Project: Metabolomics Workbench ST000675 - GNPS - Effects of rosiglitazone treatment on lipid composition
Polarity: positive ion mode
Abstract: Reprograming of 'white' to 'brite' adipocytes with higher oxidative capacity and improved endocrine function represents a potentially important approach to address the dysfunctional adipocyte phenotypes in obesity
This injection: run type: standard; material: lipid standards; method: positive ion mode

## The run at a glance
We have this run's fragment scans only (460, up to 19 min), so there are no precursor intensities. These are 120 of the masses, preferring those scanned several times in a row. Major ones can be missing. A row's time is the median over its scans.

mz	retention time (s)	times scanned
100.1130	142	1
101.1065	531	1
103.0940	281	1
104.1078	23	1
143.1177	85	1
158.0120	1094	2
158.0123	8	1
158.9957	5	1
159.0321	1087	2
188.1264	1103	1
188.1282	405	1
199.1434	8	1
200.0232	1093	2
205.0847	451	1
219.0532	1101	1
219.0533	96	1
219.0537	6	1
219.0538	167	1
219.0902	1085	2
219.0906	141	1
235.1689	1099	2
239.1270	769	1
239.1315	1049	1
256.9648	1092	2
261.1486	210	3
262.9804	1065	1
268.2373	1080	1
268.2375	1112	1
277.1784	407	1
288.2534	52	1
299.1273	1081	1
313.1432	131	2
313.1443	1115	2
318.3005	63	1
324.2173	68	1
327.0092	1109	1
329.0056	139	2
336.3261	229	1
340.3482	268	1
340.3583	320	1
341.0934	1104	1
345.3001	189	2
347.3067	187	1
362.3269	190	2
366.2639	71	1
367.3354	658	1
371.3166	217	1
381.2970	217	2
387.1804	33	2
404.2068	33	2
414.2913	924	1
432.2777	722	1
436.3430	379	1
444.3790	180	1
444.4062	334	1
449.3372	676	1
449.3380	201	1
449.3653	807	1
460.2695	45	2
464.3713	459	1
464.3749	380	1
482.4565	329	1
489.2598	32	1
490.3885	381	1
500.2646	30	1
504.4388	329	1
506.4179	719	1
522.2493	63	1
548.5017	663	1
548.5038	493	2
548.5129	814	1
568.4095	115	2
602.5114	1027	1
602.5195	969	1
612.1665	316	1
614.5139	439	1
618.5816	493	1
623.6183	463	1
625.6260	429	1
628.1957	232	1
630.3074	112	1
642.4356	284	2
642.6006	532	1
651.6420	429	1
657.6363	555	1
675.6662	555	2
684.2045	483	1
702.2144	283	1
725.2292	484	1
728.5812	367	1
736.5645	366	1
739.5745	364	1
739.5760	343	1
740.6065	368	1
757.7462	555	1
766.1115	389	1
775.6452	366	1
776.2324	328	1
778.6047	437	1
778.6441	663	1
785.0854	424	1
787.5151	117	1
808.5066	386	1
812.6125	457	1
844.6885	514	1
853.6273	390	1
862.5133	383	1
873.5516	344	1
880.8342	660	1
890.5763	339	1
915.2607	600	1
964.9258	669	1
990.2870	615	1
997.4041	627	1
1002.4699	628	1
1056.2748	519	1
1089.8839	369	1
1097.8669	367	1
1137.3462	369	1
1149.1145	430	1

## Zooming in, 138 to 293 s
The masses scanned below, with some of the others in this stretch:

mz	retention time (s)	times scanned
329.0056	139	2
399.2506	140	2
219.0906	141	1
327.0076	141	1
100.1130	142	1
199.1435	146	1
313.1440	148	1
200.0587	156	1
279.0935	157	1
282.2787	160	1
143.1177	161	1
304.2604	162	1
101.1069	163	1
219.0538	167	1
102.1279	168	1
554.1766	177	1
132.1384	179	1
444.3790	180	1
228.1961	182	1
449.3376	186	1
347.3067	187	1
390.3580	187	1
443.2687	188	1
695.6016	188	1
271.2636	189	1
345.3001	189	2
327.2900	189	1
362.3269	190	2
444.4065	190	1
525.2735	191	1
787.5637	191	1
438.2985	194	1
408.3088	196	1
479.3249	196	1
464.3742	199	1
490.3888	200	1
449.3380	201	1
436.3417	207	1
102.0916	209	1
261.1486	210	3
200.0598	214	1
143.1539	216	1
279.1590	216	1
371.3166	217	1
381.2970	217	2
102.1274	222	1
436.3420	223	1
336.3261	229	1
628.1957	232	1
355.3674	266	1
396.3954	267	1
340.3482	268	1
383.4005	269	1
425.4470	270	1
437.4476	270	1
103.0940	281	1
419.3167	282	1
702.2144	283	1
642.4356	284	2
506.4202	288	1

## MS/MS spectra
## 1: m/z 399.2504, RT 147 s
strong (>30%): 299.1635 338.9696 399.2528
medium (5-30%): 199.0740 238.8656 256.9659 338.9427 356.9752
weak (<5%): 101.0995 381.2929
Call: Composition C18H40O7P+; not identified further.

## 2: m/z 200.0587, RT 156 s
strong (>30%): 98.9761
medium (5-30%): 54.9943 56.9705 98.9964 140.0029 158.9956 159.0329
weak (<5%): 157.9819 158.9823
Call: Likely calcium adduct ion: CaC5H15NO3Na+. Confidence 0.61.

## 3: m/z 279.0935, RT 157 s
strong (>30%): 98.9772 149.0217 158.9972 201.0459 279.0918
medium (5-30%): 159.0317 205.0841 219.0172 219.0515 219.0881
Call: Composition C18H16OP+; not identified further. Much of the strong signal is not assigned to this ion.

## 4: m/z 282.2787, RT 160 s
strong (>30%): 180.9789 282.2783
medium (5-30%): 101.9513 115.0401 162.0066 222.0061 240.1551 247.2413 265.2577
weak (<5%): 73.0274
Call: Tentative composition C18H36NO+. A better scan would help confirm this.

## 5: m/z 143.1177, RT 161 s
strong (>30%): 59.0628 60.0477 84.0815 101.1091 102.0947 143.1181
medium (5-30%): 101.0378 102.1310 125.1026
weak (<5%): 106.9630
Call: Composition C7H15N2O+; not identified further.

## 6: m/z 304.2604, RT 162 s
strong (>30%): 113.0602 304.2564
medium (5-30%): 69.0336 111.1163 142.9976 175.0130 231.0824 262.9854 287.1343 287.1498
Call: Small ions: 111.1163 C8H15+.

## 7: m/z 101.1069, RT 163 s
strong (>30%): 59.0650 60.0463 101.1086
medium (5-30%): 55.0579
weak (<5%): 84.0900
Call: Ion C5H13N2+, likely [M+H]+ of C5H12N2; structure open. Much of the strong signal is not assigned to this ion.

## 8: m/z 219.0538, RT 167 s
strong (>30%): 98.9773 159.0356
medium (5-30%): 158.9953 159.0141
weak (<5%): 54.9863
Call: Likely metal adduct ion. Confidence 0.60.

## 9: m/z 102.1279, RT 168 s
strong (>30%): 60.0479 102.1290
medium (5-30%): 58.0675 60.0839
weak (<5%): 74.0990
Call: Tentative composition C6H16N+.

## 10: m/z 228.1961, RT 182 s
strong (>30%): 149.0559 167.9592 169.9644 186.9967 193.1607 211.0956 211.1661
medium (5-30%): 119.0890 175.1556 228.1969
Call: Losses from the precursor: H2O + NH3 to 193.1607.

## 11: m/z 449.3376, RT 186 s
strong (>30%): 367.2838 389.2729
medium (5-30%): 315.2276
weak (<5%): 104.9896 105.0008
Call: Formula candidates: C26H45N2O4+ 0.46.

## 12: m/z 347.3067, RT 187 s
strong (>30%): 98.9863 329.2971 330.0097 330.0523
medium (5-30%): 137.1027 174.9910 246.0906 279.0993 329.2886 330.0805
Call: Tentative composition C20H44O2P+. A better scan would help confirm this.

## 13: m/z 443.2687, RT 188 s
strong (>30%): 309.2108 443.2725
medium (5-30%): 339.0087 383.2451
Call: Formula candidates: C29H35N2O2+ 0.28.

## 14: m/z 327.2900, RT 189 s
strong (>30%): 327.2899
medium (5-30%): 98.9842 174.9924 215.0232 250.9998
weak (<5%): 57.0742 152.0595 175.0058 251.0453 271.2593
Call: Tentative composition C20H39O3+. This spectrum alone may not be enough to confirm it.

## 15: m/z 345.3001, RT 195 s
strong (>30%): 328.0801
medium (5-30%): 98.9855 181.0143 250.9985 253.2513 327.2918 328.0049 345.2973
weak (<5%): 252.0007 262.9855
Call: Composition C20H41O4+; not identified further. Much of the strong signal is not assigned to this ion.

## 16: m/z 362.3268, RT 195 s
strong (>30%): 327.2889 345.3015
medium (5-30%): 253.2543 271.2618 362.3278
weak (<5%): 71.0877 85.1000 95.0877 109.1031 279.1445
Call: Likely the lipid MG 17:0 (C20H40O4, [M+NH4]+). Confidence 0.83.
Peaks:
m/z 362.3278 precursor
m/z 345.3015 C20H41O4+
m/z 327.2889 C20H39O3+
m/z 271.2618 C17H35O2+
m/z 253.2543 C17H33O+

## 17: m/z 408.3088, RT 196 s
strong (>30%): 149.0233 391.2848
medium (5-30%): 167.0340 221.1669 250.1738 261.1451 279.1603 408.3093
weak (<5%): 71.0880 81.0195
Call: Ion C24H42NO4+, likely [M+NH4]+ of C24H38O4; structure open. Confidence 0.87. Likely class: Benzene and substituted derivatives.
Peaks:
m/z 408.3093 precursor
m/z 391.2848 C24H39O4+
m/z 279.1603 C16H23O4+
m/z 167.0340 C8H7O4+
m/z 149.0233 C8H5O3+

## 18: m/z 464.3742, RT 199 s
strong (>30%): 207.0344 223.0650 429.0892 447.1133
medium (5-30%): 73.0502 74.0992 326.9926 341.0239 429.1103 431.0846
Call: Likely siloxane background ion. A better scan would help confirm this. Confidence 0.93.

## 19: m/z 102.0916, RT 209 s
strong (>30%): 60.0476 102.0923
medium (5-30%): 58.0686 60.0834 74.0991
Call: Tentative composition C5H12NO+.

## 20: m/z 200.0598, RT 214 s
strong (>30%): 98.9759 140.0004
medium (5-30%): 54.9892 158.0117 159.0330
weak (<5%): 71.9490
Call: Likely calcium adduct ion: CaC7H14NO3+. Confidence 0.58.

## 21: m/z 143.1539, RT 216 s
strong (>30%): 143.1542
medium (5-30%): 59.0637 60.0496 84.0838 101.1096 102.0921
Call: Tentative composition C8H19N2+. A better scan would help confirm this.

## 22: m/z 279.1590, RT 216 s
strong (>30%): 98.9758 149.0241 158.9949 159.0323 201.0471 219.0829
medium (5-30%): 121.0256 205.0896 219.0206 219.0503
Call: Likely calcium adduct ion: CaC10H27N2O4+. Confidence 0.73.

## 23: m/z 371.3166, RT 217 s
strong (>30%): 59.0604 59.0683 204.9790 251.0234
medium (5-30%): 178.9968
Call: Tentative composition C22H43O4+. This ion alone may not settle the call.

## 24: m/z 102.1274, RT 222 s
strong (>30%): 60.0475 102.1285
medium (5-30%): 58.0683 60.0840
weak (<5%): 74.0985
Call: Tentative composition C6H16N+.

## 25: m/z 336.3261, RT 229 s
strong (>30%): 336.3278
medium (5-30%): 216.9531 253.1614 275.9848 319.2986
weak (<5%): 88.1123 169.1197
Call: Tentative composition C22H42NO+. A better scan would help confirm this.

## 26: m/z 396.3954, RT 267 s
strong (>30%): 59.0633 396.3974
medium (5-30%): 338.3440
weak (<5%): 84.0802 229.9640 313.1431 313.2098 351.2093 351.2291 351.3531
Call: Composition C24H50N3O+; not identified further. This ion alone may not settle the call.

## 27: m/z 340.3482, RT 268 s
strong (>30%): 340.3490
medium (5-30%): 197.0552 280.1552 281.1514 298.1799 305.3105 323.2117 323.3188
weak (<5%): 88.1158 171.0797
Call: Losses from the precursor: H2O + NH3 to 305.3105.

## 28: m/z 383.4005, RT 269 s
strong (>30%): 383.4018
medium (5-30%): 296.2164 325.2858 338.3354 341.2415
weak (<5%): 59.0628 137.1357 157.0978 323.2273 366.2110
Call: Tentative composition C24H51N2O+. A better scan would help confirm this.

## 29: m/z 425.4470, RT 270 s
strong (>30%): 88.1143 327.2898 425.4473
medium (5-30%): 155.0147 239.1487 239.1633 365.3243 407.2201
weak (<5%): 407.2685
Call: Tentative composition C27H57N2O+. A better scan would help confirm this.

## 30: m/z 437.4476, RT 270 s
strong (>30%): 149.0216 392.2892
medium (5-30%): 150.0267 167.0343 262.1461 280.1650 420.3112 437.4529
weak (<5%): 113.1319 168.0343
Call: Tentative composition C28H57N2O+. A better scan would help confirm this. Much of the strong signal is not assigned to this ion.

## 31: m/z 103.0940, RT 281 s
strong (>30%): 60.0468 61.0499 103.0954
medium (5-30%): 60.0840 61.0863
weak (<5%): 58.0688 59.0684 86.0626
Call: Tentative composition C5H12NO+. What was isolated is the M+1 isotope of that ion.

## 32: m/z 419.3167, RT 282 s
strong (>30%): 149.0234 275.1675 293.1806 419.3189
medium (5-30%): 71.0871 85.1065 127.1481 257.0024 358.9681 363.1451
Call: Small ions: 127.1481 C9H19+, 71.0871 C5H11+.

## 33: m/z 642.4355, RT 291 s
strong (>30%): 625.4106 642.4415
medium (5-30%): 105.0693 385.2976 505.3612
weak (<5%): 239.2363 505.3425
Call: Tentative composition C38H60NO7+. Confidence 0.51.
Peaks:
m/z 642.4415 precursor
m/z 625.4106 C38H57O7+
m/z 385.2976 C22H41O5+
m/z 105.0693 C8H9+
Chance of each structure for C38H56O7 [M+NH4]+:
CCCCCCCCCCCCCCCC(=O)OCC(O)C1OC(c2ccc(C)cc2)OC2COC(c3ccc(C)cc3)OC21 (in silico): 10%
something else: 90%

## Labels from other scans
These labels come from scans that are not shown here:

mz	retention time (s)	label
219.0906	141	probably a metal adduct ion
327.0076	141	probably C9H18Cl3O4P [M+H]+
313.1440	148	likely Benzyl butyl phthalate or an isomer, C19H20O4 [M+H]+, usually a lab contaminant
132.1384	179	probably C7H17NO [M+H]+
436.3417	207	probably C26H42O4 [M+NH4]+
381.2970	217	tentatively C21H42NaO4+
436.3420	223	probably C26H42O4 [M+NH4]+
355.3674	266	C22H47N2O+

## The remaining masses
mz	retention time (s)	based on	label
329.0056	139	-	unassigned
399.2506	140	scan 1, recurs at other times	probably C18H40O7P+ (perhaps background, or a peak's tail)
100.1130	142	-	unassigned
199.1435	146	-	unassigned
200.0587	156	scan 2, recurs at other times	probably a calcium adduct ion (perhaps background, or a peak's tail)
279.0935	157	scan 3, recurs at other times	probably C18H16OP+ (the spectrum may be mixed) (perhaps background, or a peak's tail)
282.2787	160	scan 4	tentatively C18H36NO+
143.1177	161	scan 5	probably C7H15N2O+
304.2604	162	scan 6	unassigned
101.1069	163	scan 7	probably C5H12N2 [M+H]+ (the spectrum may be mixed)
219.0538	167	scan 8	probably a metal adduct ion
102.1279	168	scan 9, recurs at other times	tentatively C6H16N+ (perhaps background, or a peak's tail)
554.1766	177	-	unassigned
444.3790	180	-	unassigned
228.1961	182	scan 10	unassigned
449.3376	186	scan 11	unassigned
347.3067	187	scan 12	tentatively C20H44O2P+
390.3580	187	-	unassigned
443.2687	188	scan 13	unassigned
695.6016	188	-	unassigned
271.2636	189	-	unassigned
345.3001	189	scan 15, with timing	probably [M+H]+ of the molecule that gives 362.3269 (likely MG 17:0)
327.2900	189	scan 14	tentatively C20H39O3+
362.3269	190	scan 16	likely MG 17:0, C20H40O4 [M+NH4]+
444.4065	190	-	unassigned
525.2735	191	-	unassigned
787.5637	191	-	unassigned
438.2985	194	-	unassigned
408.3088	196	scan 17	probably C24H38O4 [M+NH4]+
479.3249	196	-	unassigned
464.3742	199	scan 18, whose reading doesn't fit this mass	unassigned
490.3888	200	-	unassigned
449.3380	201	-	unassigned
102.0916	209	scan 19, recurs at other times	tentatively C5H12NO+ (perhaps background, or a peak's tail)
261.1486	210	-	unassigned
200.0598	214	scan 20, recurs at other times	probably a calcium adduct ion (perhaps background, or a peak's tail)
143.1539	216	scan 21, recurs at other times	tentatively C8H19N2+ (perhaps background, or a peak's tail)
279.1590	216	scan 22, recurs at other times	probably a calcium adduct ion (perhaps background, or a peak's tail)
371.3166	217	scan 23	tentatively C22H43O4+
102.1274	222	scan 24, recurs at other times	tentatively C6H16N+ (perhaps background, or a peak's tail)
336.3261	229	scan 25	tentatively C22H42NO+
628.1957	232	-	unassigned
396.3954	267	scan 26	probably C24H50N3O+
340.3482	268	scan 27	unassigned
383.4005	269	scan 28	tentatively C24H51N2O+
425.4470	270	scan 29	tentatively C27H57N2O+
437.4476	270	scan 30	tentatively C28H57N2O+ (the spectrum may be mixed)
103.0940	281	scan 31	perhaps an isotope peak of C5H12NO+
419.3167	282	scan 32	unassigned
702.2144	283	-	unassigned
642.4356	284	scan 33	tentatively C38H60NO7+
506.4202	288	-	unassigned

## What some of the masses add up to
- At 190 s, 2 masses probably come from one molecule, likely MG 17:0 (C20H40O4): 362.3269 [M+NH4]+ and 345.3001 [M+H]+.